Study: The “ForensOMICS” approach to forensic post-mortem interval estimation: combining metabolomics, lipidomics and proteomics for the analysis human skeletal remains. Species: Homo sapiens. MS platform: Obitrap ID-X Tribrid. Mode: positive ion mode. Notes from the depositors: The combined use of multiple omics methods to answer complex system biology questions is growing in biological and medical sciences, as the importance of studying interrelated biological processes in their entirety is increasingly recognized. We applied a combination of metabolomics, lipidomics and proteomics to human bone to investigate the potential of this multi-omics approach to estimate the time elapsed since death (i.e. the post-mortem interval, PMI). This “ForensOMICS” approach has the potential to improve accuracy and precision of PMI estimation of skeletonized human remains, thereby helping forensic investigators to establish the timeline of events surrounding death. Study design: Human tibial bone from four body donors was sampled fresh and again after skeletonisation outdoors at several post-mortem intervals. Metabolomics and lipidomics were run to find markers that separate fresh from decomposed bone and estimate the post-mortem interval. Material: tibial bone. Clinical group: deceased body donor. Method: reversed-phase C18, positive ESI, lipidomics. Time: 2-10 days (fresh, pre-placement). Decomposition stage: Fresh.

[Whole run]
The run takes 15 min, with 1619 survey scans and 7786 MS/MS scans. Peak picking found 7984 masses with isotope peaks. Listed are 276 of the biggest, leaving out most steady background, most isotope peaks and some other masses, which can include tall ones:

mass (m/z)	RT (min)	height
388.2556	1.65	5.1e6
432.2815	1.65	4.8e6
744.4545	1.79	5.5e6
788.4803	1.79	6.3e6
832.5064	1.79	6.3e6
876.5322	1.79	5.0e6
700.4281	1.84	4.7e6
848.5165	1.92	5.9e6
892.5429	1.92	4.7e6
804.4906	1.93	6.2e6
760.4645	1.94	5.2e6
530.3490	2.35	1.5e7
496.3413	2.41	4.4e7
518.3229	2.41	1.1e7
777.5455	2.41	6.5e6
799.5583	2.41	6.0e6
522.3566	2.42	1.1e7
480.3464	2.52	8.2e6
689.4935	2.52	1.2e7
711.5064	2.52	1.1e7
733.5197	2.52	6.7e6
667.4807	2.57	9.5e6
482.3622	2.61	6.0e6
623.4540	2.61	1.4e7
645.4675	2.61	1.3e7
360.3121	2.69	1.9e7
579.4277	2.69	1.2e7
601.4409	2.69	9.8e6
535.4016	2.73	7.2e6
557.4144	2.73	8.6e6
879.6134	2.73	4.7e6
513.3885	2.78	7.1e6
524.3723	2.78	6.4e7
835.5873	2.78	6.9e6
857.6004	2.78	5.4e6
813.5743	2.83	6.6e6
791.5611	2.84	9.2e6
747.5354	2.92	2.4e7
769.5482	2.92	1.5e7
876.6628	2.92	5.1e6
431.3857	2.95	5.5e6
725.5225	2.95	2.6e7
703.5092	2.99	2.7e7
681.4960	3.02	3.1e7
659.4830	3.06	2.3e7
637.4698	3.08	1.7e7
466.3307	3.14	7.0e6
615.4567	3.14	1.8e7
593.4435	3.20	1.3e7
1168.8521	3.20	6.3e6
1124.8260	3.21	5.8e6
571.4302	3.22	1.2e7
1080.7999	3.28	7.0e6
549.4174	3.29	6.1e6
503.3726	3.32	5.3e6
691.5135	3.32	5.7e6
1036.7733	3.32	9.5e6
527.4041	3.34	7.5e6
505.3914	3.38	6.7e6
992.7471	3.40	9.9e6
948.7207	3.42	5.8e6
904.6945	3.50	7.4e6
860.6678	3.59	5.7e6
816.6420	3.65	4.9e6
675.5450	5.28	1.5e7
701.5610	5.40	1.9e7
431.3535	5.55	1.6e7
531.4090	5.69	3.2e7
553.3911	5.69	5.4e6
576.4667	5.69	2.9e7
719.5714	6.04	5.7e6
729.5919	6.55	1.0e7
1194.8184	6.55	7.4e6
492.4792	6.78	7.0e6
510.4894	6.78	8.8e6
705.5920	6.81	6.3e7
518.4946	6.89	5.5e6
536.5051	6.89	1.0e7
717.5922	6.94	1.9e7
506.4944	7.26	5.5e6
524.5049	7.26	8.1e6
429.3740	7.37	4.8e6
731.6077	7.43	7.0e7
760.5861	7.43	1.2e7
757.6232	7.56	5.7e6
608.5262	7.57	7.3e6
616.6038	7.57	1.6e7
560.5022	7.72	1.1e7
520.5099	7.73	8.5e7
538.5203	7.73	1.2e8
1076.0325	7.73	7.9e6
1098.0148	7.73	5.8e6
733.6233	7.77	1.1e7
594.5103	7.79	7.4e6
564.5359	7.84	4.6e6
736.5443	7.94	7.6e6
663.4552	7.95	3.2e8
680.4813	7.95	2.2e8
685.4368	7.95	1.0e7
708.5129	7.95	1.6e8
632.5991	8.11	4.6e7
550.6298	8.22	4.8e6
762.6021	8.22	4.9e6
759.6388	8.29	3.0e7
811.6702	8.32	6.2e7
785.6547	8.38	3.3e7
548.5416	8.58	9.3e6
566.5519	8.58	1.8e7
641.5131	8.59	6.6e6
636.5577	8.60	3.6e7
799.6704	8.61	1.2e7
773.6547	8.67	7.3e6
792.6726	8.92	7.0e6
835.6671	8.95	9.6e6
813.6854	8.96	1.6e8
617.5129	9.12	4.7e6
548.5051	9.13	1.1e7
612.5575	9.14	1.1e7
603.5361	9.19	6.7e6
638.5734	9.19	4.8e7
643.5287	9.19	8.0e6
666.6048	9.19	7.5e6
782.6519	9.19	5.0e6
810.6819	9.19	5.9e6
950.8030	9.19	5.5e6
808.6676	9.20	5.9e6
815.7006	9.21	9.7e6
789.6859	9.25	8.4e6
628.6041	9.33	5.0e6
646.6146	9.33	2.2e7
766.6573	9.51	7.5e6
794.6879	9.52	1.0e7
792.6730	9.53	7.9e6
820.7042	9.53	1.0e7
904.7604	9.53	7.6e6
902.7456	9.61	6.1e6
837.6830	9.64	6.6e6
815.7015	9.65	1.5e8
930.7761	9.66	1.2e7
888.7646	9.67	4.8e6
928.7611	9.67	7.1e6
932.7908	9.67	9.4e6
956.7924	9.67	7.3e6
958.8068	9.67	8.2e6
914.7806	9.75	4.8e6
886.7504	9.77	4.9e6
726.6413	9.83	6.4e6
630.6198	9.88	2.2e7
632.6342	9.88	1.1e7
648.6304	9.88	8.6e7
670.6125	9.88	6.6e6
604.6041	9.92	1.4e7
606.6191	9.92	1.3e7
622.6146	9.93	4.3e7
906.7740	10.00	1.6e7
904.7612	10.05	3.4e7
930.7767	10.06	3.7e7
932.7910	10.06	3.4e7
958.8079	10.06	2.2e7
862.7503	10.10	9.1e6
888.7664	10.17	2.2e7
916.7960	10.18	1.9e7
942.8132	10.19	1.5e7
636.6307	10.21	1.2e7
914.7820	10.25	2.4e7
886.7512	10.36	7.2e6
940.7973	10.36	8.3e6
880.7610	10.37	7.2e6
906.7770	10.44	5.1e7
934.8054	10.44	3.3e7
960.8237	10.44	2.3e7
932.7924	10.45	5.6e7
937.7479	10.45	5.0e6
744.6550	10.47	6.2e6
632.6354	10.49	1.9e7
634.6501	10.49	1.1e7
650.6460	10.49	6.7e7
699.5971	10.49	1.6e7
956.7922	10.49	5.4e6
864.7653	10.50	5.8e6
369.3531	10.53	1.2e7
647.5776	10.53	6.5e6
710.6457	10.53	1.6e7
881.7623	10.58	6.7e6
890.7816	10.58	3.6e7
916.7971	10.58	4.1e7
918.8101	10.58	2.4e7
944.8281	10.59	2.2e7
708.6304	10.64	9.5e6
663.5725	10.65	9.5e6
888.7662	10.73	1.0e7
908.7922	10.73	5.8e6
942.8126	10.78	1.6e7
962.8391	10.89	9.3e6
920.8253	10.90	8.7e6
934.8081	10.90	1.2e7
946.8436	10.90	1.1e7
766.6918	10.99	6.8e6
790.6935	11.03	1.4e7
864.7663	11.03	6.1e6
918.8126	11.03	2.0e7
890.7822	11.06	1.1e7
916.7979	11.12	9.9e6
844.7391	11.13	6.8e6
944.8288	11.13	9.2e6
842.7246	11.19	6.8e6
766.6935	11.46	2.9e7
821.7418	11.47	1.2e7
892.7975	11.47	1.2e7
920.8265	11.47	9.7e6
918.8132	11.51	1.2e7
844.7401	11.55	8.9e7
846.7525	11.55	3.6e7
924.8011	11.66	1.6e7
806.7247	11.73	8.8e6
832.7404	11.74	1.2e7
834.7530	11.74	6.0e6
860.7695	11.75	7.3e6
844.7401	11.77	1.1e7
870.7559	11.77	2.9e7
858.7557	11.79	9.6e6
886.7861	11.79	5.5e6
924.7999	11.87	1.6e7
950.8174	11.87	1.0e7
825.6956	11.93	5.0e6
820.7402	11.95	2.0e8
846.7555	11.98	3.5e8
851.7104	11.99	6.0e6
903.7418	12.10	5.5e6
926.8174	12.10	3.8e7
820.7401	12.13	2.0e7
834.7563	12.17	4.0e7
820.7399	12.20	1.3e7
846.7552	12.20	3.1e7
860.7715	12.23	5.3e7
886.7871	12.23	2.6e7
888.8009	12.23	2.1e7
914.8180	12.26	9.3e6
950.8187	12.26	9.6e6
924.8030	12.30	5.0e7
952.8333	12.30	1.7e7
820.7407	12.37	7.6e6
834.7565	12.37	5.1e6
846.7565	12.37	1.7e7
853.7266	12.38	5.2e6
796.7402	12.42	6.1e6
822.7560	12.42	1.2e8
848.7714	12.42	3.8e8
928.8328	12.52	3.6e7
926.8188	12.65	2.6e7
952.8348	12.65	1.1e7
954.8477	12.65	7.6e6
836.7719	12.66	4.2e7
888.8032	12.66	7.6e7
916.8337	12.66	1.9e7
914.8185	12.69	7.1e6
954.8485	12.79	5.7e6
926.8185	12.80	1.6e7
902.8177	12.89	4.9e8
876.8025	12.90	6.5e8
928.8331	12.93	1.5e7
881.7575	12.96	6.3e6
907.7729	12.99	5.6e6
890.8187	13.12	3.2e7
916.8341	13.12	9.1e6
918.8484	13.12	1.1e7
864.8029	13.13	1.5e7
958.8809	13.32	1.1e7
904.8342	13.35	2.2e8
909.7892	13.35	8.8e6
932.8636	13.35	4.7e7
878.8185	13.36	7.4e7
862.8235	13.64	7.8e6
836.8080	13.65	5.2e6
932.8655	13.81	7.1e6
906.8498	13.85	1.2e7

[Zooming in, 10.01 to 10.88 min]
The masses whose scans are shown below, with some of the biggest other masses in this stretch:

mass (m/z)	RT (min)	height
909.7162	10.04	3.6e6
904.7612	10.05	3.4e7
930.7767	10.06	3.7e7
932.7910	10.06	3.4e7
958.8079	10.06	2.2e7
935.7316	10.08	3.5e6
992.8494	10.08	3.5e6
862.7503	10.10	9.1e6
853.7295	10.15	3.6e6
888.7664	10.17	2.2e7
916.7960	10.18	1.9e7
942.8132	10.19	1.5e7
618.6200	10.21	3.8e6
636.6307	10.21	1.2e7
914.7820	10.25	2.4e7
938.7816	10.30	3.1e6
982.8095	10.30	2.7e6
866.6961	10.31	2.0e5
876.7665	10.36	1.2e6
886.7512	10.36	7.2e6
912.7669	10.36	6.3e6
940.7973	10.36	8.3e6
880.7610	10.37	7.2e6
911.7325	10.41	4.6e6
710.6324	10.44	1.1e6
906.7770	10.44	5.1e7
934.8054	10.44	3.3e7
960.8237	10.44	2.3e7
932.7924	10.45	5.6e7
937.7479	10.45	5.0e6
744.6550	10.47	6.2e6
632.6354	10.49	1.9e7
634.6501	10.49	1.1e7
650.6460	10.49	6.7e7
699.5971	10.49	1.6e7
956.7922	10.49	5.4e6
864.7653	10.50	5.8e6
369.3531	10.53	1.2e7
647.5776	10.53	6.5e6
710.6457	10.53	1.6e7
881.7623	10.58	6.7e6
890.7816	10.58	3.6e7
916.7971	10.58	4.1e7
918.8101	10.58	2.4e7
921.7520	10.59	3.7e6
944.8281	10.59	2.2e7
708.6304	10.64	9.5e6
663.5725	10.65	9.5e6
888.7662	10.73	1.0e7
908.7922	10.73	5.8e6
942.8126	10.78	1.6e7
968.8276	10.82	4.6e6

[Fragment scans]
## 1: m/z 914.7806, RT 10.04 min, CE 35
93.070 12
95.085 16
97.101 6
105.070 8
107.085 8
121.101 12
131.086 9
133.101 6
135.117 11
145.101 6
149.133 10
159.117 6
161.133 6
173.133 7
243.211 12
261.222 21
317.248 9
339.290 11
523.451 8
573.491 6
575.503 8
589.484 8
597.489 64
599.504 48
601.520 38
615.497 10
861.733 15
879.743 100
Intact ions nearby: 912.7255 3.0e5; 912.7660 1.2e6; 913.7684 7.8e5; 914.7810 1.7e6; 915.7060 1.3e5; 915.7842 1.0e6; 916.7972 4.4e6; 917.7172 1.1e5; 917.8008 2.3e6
Likely formula C57H100O7 ([M+NH4]+, ion C57H104NO7+). (p = 0.95). Class: Glycerolipids.
Peak assignments: m/z 879.743 C57H99O6+ (H2O + NH3 lost) | m/z 861.733 C57H97O5+ (2 H2O + NH3 lost) | m/z 615.497 C39H67O5+ | m/z 601.520 C39H69O4+ | m/z 599.504 C39H67O4+ | m/z 597.489 C39H65O4+ | m/z 589.484 C37H65O5+ | m/z 575.503 C37H67O4+ | m/z 523.451 C36H59O2+ | m/z 339.290 C21H39O3+ | m/z 317.248 C21H33O2+ | m/z 261.222 C18H29O+ | m/z 243.211 C18H27+ | m/z 173.133 C13H17+ | m/z 161.133 C12H17+ | m/z 159.117 C12H15+ | m/z 149.133 C11H17+ | m/z 145.101 C11H13+ | m/z 135.117 C10H15+ | m/z 131.086 C10H11+ | m/z 121.101 C9H13+ | m/z 107.085 C8H11+ | m/z 105.070 C8H9+ | m/z 97.101 C7H13+ | m/z 95.085 C7H11+ | m/z 93.070 C7H9+

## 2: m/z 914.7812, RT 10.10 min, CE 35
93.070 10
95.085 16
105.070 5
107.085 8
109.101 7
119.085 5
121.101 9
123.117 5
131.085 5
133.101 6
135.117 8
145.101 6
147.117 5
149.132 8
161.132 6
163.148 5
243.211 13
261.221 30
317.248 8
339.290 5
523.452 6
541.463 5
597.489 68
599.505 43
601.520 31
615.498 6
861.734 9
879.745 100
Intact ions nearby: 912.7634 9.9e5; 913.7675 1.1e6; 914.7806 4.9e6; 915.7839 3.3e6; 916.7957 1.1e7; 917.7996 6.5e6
Likely formula C57H100O7 ([M+NH4]+, ion C57H104NO7+). (p = 0.96). Class: Glycerolipids.
Peak assignments: m/z 879.745 C57H99O6+ (H2O + NH3 lost) | m/z 861.734 C57H97O5+ (2 H2O + NH3 lost) | m/z 615.498 C39H67O5+ | m/z 601.520 C39H69O4+ | m/z 599.505 C39H67O4+ | m/z 597.489 C39H65O4+ | m/z 541.463 C36H61O3+ | m/z 523.452 C36H59O2+ | m/z 339.290 C21H39O3+ | m/z 317.248 C21H33O2+ | m/z 261.221 C18H29O+ | m/z 243.211 C18H27+ | m/z 163.148 C12H19+ | m/z 161.132 C12H17+ | m/z 149.132 C11H17+ | m/z 147.117 C11H15+ | m/z 145.101 C11H13+ | m/z 135.117 C10H15+ | m/z 131.085 C10H11+ | m/z 123.117 C9H15+ | m/z 121.101 C9H13+ | m/z 119.085 C9H11+ | m/z 109.101 C8H13+ | m/z 107.085 C8H11+ | m/z 105.070 C8H9+ | m/z 95.085 C7H11+ | m/z 93.070 C7H9+

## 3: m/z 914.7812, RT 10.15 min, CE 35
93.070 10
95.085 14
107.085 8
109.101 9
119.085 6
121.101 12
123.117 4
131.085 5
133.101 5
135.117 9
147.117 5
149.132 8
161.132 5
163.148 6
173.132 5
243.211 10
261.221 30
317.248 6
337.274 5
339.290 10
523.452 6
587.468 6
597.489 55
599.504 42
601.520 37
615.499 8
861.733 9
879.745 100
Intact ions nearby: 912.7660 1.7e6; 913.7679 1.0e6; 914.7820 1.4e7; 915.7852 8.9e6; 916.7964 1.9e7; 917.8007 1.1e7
Likely formula C57H100O7 ([M+NH4]+, ion C57H104NO7+). (p = 0.96). Class: Glycerolipids.
Peak assignments: m/z 879.745 C57H99O6+ (H2O + NH3 lost) | m/z 861.733 C57H97O5+ (2 H2O + NH3 lost) | m/z 615.499 C39H67O5+ | m/z 601.520 C39H69O4+ | m/z 599.504 C39H67O4+ | m/z 597.489 C39H65O4+ | m/z 587.468 C37H63O5+ | m/z 523.452 C36H59O2+ | m/z 339.290 C21H39O3+ | m/z 337.274 C21H37O3+ | m/z 317.248 C21H33O2+ | m/z 261.221 C18H29O+ | m/z 243.211 C18H27+ | m/z 173.132 C13H17+ | m/z 163.148 C12H19+ | m/z 161.132 C12H17+ | m/z 149.132 C11H17+ | m/z 147.117 C11H15+ | m/z 135.117 C10H15+ | m/z 131.085 C10H11+ | m/z 123.117 C9H15+ | m/z 121.101 C9H13+ | m/z 119.085 C9H11+ | m/z 109.101 C8H13+ | m/z 107.085 C8H11+ | m/z 95.085 C7H11+ | m/z 93.070 C7H9+

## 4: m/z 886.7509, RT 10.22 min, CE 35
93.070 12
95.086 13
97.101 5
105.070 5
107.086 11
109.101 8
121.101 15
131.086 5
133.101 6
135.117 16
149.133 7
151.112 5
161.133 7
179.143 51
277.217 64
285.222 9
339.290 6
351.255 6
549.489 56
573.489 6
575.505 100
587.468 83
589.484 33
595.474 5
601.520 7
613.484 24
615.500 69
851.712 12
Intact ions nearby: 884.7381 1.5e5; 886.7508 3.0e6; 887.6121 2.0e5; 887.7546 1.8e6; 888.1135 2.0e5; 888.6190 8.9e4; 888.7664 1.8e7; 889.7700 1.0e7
Ion formula probably C55H100NO7+.
Peak assignments: m/z 851.712 C55H95O6+ (H2O + NH3 lost) | m/z 615.500 C39H67O5+ | m/z 613.484 C39H65O5+ | m/z 601.520 C39H69O4+ | m/z 589.484 C37H65O5+ | m/z 587.468 C37H63O5+ | m/z 575.505 C37H67O4+ | m/z 573.489 C37H65O4+ | m/z 549.489 C35H65O4+ | m/z 351.255 C21H35O4+ | m/z 339.290 C21H39O3+ | m/z 285.222 C20H29O+ | m/z 277.217 C18H29O2+ | m/z 179.143 C12H19O+ | m/z 161.133 C12H17+ | m/z 151.112 C10H15O+ | m/z 149.133 C11H17+ | m/z 135.117 C10H15+ | m/z 131.086 C10H11+ | m/z 121.101 C9H13+ | m/z 109.101 C8H13+ | m/z 107.086 C8H11+ | m/z 105.070 C8H9+ | m/z 97.101 C7H13+ | m/z 95.086 C7H11+ | m/z 93.070 C7H9+

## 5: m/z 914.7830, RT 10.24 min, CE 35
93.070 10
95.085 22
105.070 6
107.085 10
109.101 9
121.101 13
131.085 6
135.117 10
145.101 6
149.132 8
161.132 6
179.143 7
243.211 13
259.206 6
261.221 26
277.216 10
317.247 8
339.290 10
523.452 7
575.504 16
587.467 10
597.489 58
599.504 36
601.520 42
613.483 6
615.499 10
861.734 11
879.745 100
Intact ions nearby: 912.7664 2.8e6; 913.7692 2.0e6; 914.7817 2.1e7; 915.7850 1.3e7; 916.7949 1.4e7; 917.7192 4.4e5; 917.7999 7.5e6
Likely formula C57H100O7 ([M+NH4]+, ion C57H104NO7+). (p = 0.96). Class: Glycerolipids.
Peak assignments: m/z 879.745 C57H99O6+ (H2O + NH3 lost) | m/z 861.734 C57H97O5+ (2 H2O + NH3 lost) | m/z 615.499 C39H67O5+ | m/z 613.483 C39H65O5+ | m/z 601.520 C39H69O4+ | m/z 599.504 C39H67O4+ | m/z 597.489 C39H65O4+ | m/z 587.467 C37H63O5+ | m/z 575.504 C37H67O4+ | m/z 523.452 C36H59O2+ | m/z 339.290 C21H39O3+ | m/z 317.247 C21H33O2+ | m/z 277.216 C18H29O2+ | m/z 261.221 C18H29O+ | m/z 259.206 C18H27O+ | m/z 243.211 C18H27+ | m/z 179.143 C12H19O+ | m/z 161.132 C12H17+ | m/z 149.132 C11H17+ | m/z 145.101 C11H13+ | m/z 135.117 C10H15+ | m/z 131.085 C10H11+ | m/z 121.101 C9H13+ | m/z 109.101 C8H13+ | m/z 107.085 C8H11+ | m/z 105.070 C8H9+ | m/z 95.085 C7H11+ | m/z 93.070 C7H9+

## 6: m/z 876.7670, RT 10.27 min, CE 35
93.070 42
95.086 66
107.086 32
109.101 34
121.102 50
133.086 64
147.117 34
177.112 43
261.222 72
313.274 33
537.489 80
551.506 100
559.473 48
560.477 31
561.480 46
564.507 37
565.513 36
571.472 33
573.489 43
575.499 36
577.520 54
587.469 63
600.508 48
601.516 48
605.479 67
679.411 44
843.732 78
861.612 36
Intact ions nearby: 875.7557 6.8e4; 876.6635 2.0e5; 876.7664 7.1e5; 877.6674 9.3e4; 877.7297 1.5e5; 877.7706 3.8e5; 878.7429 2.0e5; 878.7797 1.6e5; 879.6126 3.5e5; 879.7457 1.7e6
Ion formula probably C54H102NO7+. (p = 0.84). Class: Glycerolipids. A better scan would help confirm this.
Peak assignments: m/z 843.732 C53H97NO6+• | m/z 605.479 C37H65O6+ | m/z 577.520 C37H69O4+ | m/z 573.489 C37H65O4+ | m/z 559.473 C36H63O4+ | m/z 551.506 C35H67O4+ | m/z 537.489 C34H65O4+ | m/z 313.274 C19H37O3+ | m/z 261.222 C18H29O+ | m/z 147.117 C11H15+ | m/z 121.102 C9H13+ | m/z 109.101 C8H13+ | m/z 107.086 C8H11+ | m/z 95.086 C7H11+ | m/z 93.070 C7H9+

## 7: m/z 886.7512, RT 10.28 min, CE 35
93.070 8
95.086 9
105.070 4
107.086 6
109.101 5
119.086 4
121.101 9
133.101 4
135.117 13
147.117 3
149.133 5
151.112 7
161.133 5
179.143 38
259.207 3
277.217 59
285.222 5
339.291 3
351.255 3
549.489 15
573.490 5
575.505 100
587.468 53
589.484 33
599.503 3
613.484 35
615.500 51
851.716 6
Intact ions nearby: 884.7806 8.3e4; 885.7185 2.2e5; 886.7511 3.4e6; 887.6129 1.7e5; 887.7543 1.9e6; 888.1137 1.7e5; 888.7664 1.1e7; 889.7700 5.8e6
Ion formula probably C55H100NO7+.
Peak assignments: m/z 851.716 C55H95O6+ (H2O + NH3 lost) | m/z 615.500 C39H67O5+ | m/z 613.484 C39H65O5+ | m/z 589.484 C37H65O5+ | m/z 587.468 C37H63O5+ | m/z 575.505 C37H67O4+ | m/z 573.490 C37H65O4+ | m/z 549.489 C35H65O4+ | m/z 285.222 C20H29O+ | m/z 277.217 C18H29O2+ | m/z 179.143 C12H19O+ | m/z 161.133 C12H17+ | m/z 151.112 C10H15O+ | m/z 149.133 C11H17+ | m/z 135.117 C10H15+ | m/z 121.101 C9H13+ | m/z 109.101 C8H13+ | m/z 107.086 C8H11+ | m/z 105.070 C8H9+ | m/z 95.086 C7H11+ | m/z 93.070 C7H9+

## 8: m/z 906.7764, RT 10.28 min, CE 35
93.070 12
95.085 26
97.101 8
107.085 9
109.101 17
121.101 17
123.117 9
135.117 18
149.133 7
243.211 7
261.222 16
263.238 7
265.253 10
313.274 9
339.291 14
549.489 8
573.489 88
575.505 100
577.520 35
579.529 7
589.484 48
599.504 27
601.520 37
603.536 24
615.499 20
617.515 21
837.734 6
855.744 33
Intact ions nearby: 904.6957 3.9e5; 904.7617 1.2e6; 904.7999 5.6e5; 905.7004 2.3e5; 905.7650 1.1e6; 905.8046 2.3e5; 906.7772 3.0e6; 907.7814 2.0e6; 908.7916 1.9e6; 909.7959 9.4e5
Ion formula probably C55H104NO8+.
Peak assignments: m/z 617.515 C39H69O5+ | m/z 603.536 C39H71O4+ | m/z 601.520 C39H69O4+ | m/z 589.484 C37H65O5+ | m/z 577.520 C37H69O4+ | m/z 575.505 C37H67O4+ | m/z 573.489 C37H65O4+ | m/z 549.489 C35H65O4+ | m/z 339.291 C21H39O3+ | m/z 313.274 C19H37O3+ | m/z 265.253 C18H33O+ | m/z 263.238 C18H31O+ | m/z 261.222 C18H29O+ | m/z 243.211 C18H27+ | m/z 149.133 C11H17+ | m/z 135.117 C10H15+ | m/z 123.117 C9H15+ | m/z 121.101 C9H13+ | m/z 109.101 C8H13+ | m/z 107.085 C8H11+ | m/z 97.101 C7H13+ | m/z 95.085 C7H11+ | m/z 93.070 C7H9+

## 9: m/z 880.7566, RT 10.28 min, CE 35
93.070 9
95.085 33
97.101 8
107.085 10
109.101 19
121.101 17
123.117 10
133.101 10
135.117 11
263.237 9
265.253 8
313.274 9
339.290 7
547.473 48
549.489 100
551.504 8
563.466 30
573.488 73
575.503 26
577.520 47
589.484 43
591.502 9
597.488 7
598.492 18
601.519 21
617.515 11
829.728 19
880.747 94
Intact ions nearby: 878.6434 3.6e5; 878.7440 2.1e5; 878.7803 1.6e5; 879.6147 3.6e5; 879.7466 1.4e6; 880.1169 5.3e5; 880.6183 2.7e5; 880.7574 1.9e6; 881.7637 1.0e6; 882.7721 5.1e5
Low-mass fragments fit 135.117 C10H15+, 123.117 C9H15+, 121.101 C9H13+, 109.101 C8H13+, 107.085 C8H11+, 97.101 C7H13+, 95.085 C7H11+, 93.070 C7H9+. Formula: undetermined. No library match.

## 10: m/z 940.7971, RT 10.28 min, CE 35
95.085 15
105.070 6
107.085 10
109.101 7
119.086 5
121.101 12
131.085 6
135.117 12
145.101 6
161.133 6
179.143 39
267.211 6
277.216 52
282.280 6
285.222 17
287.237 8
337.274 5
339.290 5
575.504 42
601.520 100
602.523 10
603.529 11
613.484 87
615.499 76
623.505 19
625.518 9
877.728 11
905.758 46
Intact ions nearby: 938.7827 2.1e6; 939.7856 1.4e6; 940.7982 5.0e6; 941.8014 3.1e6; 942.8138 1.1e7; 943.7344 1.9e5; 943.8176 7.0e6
Ion formula probably C59H106NO7+.
Peak assignments: m/z 905.758 C59H101O6+ (H2O + NH3 lost) | m/z 877.728 C57H97O6+ | m/z 625.518 C41H69O4+ | m/z 623.505 C41H67O4+ | m/z 615.499 C39H67O5+ | m/z 613.484 C39H65O5+ | m/z 601.520 C39H69O4+ | m/z 575.504 C37H67O4+ | m/z 339.290 C21H39O3+ | m/z 337.274 C21H37O3+ | m/z 287.237 C20H31O+ | m/z 285.222 C20H29O+ | m/z 282.280 C18H36NO+ | m/z 277.216 C18H29O2+ | m/z 267.211 C20H27+ | m/z 179.143 C12H19O+ | m/z 161.133 C12H17+ | m/z 145.101 C11H13+ | m/z 135.117 C10H15+ | m/z 131.085 C10H11+ | m/z 121.101 C9H13+ | m/z 119.086 C9H11+ | m/z 109.101 C8H13+ | m/z 107.085 C8H11+ | m/z 105.070 C8H9+ | m/z 95.085 C7H11+

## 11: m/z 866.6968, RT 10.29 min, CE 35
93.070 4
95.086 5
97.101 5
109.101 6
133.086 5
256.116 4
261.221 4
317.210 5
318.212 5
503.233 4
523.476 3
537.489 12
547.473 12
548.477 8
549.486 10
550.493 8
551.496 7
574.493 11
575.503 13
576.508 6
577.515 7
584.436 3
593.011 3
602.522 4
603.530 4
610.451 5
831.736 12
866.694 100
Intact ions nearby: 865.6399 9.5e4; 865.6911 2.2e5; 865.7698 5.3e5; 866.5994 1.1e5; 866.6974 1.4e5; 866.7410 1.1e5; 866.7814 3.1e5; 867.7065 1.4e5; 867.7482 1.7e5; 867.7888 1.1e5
Low-mass fragments fit 109.101 C8H13+, 97.101 C7H13+, 95.086 C7H11+, 93.070 C7H9+. Formula: undetermined. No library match. The spectrum may be mixed.

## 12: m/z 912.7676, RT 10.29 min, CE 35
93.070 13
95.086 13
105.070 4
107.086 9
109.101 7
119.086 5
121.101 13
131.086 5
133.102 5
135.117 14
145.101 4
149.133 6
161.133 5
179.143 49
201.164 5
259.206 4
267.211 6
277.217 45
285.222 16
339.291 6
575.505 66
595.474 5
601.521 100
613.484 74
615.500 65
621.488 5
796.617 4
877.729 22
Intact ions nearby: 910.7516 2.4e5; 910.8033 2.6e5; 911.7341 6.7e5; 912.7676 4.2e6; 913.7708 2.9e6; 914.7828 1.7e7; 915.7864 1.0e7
Ion formula probably C57H102NO7+.
Peak assignments: m/z 877.729 C57H97O6+ (H2O + NH3 lost) | m/z 615.500 C39H67O5+ | m/z 613.484 C39H65O5+ | m/z 601.521 C39H69O4+ | m/z 595.474 C39H63O4+ | m/z 575.505 C37H67O4+ | m/z 339.291 C21H39O3+ | m/z 285.222 C20H29O+ | m/z 277.217 C18H29O2+ | m/z 267.211 C20H27+ | m/z 259.206 C18H27O+ | m/z 201.164 C15H21+ | m/z 179.143 C12H19O+ | m/z 161.133 C12H17+ | m/z 149.133 C11H17+ | m/z 145.101 C11H13+ | m/z 135.117 C10H15+ | m/z 131.086 C10H11+ | m/z 121.101 C9H13+ | m/z 119.086 C9H11+ | m/z 109.101 C8H13+ | m/z 107.086 C8H11+ | m/z 105.070 C8H9+ | m/z 95.086 C7H11+ | m/z 93.070 C7H9+

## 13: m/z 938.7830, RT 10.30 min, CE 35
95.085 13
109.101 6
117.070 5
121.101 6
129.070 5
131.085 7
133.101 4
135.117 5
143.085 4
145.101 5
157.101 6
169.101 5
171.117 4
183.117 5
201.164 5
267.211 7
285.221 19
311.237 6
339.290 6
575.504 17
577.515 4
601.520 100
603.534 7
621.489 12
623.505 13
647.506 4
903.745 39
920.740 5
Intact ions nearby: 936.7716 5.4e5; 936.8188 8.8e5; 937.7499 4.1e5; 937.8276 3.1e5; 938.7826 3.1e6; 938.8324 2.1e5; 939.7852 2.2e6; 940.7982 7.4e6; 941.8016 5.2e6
Ion formula probably C59H104NO7+.
Peak assignments: m/z 903.745 C59H99O6+ (H2O + NH3 lost) | m/z 623.505 C41H67O4+ | m/z 621.489 C41H65O4+ | m/z 603.534 C39H71O4+ | m/z 601.520 C39H69O4+ | m/z 575.504 C37H67O4+ | m/z 339.290 C21H39O3+ | m/z 311.237 C22H31O+ | m/z 285.221 C20H29O+ | m/z 267.211 C20H27+ | m/z 201.164 C15H21+ | m/z 183.117 C14H15+ | m/z 171.117 C13H15+ | m/z 169.101 C13H13+ | m/z 157.101 C12H13+ | m/z 145.101 C11H13+ | m/z 143.085 C11H11+ | m/z 135.117 C10H15+ | m/z 131.085 C10H11+ | m/z 129.070 C10H9+ | m/z 121.101 C9H13+ | m/z 117.070 C9H9+ | m/z 109.101 C8H13+ | m/z 95.085 C7H11+

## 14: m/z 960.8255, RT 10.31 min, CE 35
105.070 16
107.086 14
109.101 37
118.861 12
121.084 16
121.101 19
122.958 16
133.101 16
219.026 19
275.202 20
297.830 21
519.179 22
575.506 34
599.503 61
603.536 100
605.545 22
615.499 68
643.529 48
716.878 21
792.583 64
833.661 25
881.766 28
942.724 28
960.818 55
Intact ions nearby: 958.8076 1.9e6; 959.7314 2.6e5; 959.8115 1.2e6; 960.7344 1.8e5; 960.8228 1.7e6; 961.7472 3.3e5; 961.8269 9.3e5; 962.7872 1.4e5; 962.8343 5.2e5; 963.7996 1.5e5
Ion formula probably C59H110NO8+. A better scan would help confirm this. (p = 0.90).
Peak assignments: m/z 960.818 precursor | m/z 643.529 C41H71O5+ | m/z 615.499 C39H67O5+ | m/z 603.536 C39H71O4+ | m/z 599.503 C39H67O4+ | m/z 121.101 C9H13+ | m/z 109.101 C8H13+ | m/z 107.086 C8H11+ | m/z 105.070 C8H9+

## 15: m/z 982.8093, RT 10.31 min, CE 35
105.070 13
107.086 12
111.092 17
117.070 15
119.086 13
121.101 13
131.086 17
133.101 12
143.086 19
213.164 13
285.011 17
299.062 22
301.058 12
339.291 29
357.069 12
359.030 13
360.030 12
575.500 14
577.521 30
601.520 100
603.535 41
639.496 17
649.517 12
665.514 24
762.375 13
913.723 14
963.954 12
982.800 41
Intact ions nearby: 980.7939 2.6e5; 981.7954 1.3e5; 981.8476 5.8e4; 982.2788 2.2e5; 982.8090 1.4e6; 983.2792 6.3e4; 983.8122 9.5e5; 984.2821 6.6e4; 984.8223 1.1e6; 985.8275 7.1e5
Ion formula probably C59H109NNaO8+. Another ion of the same compound would help confirm this. (p = 0.86).
Peak assignments: m/z 982.800 precursor | m/z 665.514 C41H70NaO5+ | m/z 649.517 C41H70NaO4+ | m/z 639.496 C39H68NaO5+ | m/z 603.535 C39H71O4+ | m/z 601.520 C39H69O4+ | m/z 577.521 C37H69O4+ | m/z 575.500 C35H68NaO4+ | m/z 339.291 C21H39O3+ | m/z 299.062 C10H14NNaO8+• | m/z 213.164 C16H21+ | m/z 143.086 C11H11+ | m/z 131.086 C10H11+ | m/z 121.101 C9H13+ | m/z 119.086 C9H11+ | m/z 117.070 C9H9+ | m/z 107.086 C8H11+ | m/z 105.070 C8H9+

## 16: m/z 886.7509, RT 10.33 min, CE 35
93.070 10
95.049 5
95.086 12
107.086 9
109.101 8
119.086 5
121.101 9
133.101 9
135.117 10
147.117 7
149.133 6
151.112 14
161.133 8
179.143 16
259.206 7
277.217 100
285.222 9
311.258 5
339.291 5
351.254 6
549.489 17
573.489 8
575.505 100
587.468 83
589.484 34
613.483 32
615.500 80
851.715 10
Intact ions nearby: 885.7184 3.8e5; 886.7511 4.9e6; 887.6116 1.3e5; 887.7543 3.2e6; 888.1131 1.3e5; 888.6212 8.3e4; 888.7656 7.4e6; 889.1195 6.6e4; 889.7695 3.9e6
Ion formula probably C55H100NO7+.
Peak assignments: m/z 851.715 C55H95O6+ (H2O + NH3 lost) | m/z 615.500 C39H67O5+ | m/z 613.483 C39H65O5+ | m/z 589.484 C37H65O5+ | m/z 587.468 C37H63O5+ | m/z 575.505 C37H67O4+ | m/z 573.489 C37H65O4+ | m/z 549.489 C35H65O4+ | m/z 351.254 C21H35O4+ | m/z 339.291 C21H39O3+ | m/z 311.258 C19H35O3+ | m/z 285.222 C20H29O+ | m/z 277.217 C18H29O2+ | m/z 259.206 C18H27O+ | m/z 179.143 C12H19O+ | m/z 161.133 C12H17+ | m/z 151.112 C10H15O+ | m/z 149.133 C11H17+ | m/z 147.117 C11H15+ | m/z 135.117 C10H15+ | m/z 121.101 C9H13+ | m/z 119.086 C9H11+ | m/z 109.101 C8H13+ | m/z 107.086 C8H11+ | m/z 95.086 C7H11+ | m/z 95.049 C6H7O+ | m/z 93.070 C7H9+

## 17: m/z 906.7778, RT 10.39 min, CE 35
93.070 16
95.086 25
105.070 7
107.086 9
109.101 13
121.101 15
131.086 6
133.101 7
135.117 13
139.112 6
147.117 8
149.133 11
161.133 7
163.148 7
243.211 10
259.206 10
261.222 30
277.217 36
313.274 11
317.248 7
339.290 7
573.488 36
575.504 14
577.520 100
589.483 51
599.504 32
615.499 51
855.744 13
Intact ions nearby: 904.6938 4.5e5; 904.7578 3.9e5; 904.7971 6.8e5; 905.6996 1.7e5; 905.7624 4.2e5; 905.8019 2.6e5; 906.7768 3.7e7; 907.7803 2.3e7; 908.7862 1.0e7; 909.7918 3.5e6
Tentative: TG 52:3;O2 (C55H100O8, [M+NH4]+). Only the total of carbons and double bonds is known. (triacylglycerol).
Peak assignments: m/z 589.483 C37H65O5+ | m/z 577.520 C37H69O4+ | m/z 573.488 C37H65O4+ | m/z 339.290 C21H39O3+ | m/z 317.248 C21H33O2+ | m/z 313.274 C19H37O3+ | m/z 277.217 C18H29O2+ | m/z 261.222 C18H29O+ | m/z 243.211 C18H27+ | m/z 149.133 C11H17+ | m/z 139.112 C9H15O+ | m/z 135.117 C10H15+ | m/z 121.101 C9H13+ | m/z 109.101 C8H13+ | m/z 107.086 C8H11+

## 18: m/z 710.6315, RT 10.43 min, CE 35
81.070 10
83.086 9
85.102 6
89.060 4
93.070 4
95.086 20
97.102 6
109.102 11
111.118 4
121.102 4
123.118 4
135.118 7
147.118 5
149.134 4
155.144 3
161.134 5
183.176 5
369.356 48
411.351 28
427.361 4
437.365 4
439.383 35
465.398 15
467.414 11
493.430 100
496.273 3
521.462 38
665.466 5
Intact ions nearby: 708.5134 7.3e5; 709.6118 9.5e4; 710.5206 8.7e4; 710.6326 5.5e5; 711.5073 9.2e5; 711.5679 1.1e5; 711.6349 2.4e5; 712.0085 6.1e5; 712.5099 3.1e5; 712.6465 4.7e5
Ion formula probably C43H84NO6+.

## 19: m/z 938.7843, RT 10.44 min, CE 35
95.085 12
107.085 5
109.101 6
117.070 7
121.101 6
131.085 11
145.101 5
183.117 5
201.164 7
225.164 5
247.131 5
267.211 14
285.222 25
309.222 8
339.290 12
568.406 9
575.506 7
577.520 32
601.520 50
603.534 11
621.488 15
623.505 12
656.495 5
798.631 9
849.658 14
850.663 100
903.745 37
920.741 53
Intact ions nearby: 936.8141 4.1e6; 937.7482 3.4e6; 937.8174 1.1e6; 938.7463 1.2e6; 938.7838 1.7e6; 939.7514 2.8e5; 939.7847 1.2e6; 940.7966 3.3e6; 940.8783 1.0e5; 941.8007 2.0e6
Ion formula probably C57H105NNaO7+. Another ion of the same compound would help confirm this. (p = 0.72).
Peak assignments: m/z 601.520 C39H69O4+ | m/z 577.520 C37H69O4+ | m/z 339.290 C21H39O3+ | m/z 309.222 C22H29O+ | m/z 285.222 C20H29O+ | m/z 267.211 C20H27+ | m/z 247.131 C13H20NaO3+ | m/z 225.164 C17H21+ | m/z 201.164 C15H21+ | m/z 183.117 C14H15+ | m/z 145.101 C11H13+ | m/z 131.085 C10H11+ | m/z 121.101 C9H13+ | m/z 117.070 C9H9+ | m/z 109.101 C8H13+ | m/z 107.085 C8H11+ | m/z 95.085 C7H11+

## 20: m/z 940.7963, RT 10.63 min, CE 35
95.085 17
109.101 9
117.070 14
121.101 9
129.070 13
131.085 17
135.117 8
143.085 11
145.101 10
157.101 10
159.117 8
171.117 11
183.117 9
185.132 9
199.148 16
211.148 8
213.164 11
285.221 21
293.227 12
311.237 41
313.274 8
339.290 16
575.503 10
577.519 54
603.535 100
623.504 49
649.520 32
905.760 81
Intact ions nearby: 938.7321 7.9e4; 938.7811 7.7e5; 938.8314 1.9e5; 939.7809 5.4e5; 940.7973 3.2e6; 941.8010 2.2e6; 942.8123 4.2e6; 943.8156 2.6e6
Ion formula probably C59H106NO7+.
Peak assignments: m/z 905.760 C59H101O6+ (H2O + NH3 lost) | m/z 623.504 C41H67O4+ | m/z 603.535 C39H71O4+ | m/z 577.519 C37H69O4+ | m/z 575.503 C37H67O4+ | m/z 339.290 C21H39O3+ | m/z 313.274 C19H37O3+ | m/z 311.237 C22H31O+ | m/z 293.227 C22H29+ | m/z 285.221 C20H29O+ | m/z 213.164 C16H21+ | m/z 211.148 C16H19+ | m/z 199.148 C15H19+ | m/z 185.132 C14H17+ | m/z 183.117 C14H15+ | m/z 171.117 C13H15+ | m/z 159.117 C12H15+ | m/z 157.101 C12H13+ | m/z 145.101 C11H13+ | m/z 143.085 C11H11+ | m/z 135.117 C10H15+ | m/z 131.085 C10H11+ | m/z 129.070 C10H9+ | m/z 121.101 C9H13+ | m/z 117.070 C9H9+ | m/z 109.101 C8H13+ | m/z 95.085 C7H11+

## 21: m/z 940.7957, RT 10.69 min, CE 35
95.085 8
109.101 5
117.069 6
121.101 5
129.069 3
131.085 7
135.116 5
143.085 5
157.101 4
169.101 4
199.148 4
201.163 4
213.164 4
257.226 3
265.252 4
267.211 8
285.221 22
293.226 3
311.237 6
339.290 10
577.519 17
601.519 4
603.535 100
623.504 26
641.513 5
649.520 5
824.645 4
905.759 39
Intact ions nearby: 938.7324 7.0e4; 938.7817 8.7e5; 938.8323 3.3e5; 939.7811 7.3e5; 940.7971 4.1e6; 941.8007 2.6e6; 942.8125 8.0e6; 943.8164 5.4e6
Ion formula probably C59H106NO7+.
Peak assignments: m/z 905.759 C59H101O6+ (H2O + NH3 lost) | m/z 641.513 C41H69O5+ | m/z 623.504 C41H67O4+ | m/z 603.535 C39H71O4+ | m/z 577.519 C37H69O4+ | m/z 339.290 C21H39O3+ | m/z 311.237 C22H31O+ | m/z 285.221 C20H29O+ | m/z 267.211 C20H27+ | m/z 213.164 C16H21+ | m/z 143.085 C11H11+ | m/z 135.116 C10H15+ | m/z 131.085 C10H11+ | m/z 121.101 C9H13+ | m/z 117.069 C9H9+ | m/z 109.101 C8H13+ | m/z 95.085 C7H11+

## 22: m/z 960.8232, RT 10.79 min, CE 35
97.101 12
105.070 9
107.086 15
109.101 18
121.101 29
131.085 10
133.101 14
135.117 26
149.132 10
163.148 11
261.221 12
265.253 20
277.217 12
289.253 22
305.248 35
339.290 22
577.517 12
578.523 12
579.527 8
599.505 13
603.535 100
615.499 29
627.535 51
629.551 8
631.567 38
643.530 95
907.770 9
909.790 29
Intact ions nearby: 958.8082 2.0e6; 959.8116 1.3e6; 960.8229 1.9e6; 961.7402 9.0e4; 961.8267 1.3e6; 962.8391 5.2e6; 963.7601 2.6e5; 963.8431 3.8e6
Ion formula probably C59H110NO8+.
Peak assignments: m/z 643.530 C41H71O5+ | m/z 631.567 C41H75O4+ | m/z 629.551 C41H73O4+ | m/z 627.535 C41H71O4+ | m/z 615.499 C39H67O5+ | m/z 603.535 C39H71O4+ | m/z 599.505 C39H67O4+ | m/z 577.517 C37H69O4+ | m/z 339.290 C21H39O3+ | m/z 305.248 C20H33O2+ | m/z 289.253 C20H33O+ | m/z 277.217 C18H29O2+ | m/z 265.253 C18H33O+ | m/z 261.221 C18H29O+ | m/z 163.148 C12H19+ | m/z 149.132 C11H17+ | m/z 135.117 C10H15+ | m/z 131.085 C10H11+ | m/z 121.101 C9H13+ | m/z 109.101 C8H13+ | m/z 107.086 C8H11+ | m/z 105.070 C8H9+ | m/z 97.101 C7H13+

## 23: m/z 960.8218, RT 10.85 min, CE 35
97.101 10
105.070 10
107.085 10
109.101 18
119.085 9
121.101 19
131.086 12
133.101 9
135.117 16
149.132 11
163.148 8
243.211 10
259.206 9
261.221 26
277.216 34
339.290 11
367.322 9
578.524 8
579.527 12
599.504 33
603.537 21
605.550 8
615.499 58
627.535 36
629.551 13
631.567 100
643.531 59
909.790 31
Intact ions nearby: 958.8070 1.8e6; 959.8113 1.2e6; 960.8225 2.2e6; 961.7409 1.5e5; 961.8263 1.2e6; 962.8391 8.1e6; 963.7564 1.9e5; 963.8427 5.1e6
Ion formula probably C59H110NO8+.
Peak assignments: m/z 643.531 C41H71O5+ | m/z 631.567 C41H75O4+ | m/z 629.551 C41H73O4+ | m/z 627.535 C41H71O4+ | m/z 615.499 C39H67O5+ | m/z 605.550 C39H73O4+ | m/z 603.537 C39H71O4+ | m/z 599.504 C39H67O4+ | m/z 367.322 C23H43O3+ | m/z 339.290 C21H39O3+ | m/z 277.216 C18H29O2+ | m/z 261.221 C18H29O+ | m/z 259.206 C18H27O+ | m/z 243.211 C18H27+ | m/z 163.148 C12H19+ | m/z 149.132 C11H17+ | m/z 135.117 C10H15+ | m/z 131.086 C10H11+ | m/z 121.101 C9H13+ | m/z 119.085 C9H11+ | m/z 109.101 C8H13+ | m/z 107.085 C8H11+ | m/z 105.070 C8H9+ | m/z 97.101 C7H13+

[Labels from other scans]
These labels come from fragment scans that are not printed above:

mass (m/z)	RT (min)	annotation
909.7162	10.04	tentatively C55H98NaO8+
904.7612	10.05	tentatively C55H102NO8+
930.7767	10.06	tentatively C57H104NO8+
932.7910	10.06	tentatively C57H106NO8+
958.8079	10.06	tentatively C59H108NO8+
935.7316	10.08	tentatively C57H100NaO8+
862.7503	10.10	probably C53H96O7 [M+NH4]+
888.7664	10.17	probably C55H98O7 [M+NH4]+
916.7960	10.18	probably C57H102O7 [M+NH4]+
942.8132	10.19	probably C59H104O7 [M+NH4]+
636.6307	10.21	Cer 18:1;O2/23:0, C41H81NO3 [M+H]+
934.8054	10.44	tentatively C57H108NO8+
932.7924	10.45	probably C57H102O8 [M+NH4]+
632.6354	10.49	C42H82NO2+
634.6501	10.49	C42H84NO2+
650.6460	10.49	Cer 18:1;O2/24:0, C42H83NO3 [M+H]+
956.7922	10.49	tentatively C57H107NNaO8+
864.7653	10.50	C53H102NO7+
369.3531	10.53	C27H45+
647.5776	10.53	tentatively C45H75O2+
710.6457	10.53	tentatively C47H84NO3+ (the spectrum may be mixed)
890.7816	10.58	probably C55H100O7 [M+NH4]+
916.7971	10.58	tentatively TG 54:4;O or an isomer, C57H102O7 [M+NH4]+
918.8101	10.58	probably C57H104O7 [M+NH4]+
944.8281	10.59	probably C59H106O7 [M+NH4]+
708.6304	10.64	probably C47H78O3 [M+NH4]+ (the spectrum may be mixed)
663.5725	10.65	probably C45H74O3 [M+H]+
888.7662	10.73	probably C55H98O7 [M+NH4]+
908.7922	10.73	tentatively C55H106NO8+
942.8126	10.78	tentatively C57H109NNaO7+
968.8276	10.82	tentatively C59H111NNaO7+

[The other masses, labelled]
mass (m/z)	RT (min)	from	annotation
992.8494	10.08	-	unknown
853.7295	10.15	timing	probably [M+H-H2O]+ of the molecule that gives 888.7664 (C55H98O7)
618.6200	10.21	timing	probably [M+H-H2O]+ of the molecule that gives 636.6307 (Cer 18:1;O2/23:0)
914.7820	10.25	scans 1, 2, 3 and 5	probably C57H100O7 [M+NH4]+
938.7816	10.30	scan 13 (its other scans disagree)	tentatively C59H104NO7+
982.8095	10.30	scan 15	tentatively C59H109NNaO8+
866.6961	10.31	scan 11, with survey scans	probably an isotope peak of 865.6909
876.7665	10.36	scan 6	tentatively C54H102NO7+
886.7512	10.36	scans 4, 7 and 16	tentatively C55H100NO7+
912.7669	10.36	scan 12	tentatively C57H102NO7+
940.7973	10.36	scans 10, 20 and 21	tentatively C59H106NO7+
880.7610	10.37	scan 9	unknown
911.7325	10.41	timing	probably [M+Na]+ of the molecule that gives 906.7770 (tentatively TG 52:3;O2 or an isomer)
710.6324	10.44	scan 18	tentatively C43H84NO6+
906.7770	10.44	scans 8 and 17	tentatively TG 52:3;O2 or an isomer, C55H100O8 [M+NH4]+
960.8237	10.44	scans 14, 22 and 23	tentatively C59H110NO8+
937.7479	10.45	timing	probably [M+Na]+ of the molecule that gives 932.7924 (C57H102O8)
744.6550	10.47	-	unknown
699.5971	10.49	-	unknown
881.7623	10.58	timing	probably [M+H-H2O]+ of the molecule that gives 916.7971 (tentatively TG 54:4;O or an isomer)
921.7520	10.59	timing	probably [M+Na]+ of the molecule that gives 916.7971 (tentatively TG 54:4;O or an isomer)

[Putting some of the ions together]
- At 10.17 min, 2 masses probably come from one molecule, C55H98O7: 888.7664 [M+NH4]+ and 853.7295 [M+H-H2O]+.
- At 10.21 min, 2 masses probably come from one molecule, Cer 18:1;O2/23:0 (C41H81NO3): 636.6307 [M+H]+ and 618.6200 [M+H-H2O]+.
- At 10.44 min, 2 masses probably come from one molecule, tentatively TG 52:3;O2 or an isomer (C55H100O8): 906.7770 [M+NH4]+ and 911.7325 [M+Na]+.
- At 10.45 min, 2 masses probably come from one molecule, C57H102O8: 932.7924 [M+NH4]+ and 937.7479 [M+Na]+.
- At 10.58 min, 3 masses probably come from one molecule, tentatively TG 54:4;O or an isomer (C57H102O7): 916.7971 [M+NH4]+, 921.7520 [M+Na]+ and 881.7623 [M+H-H2O]+.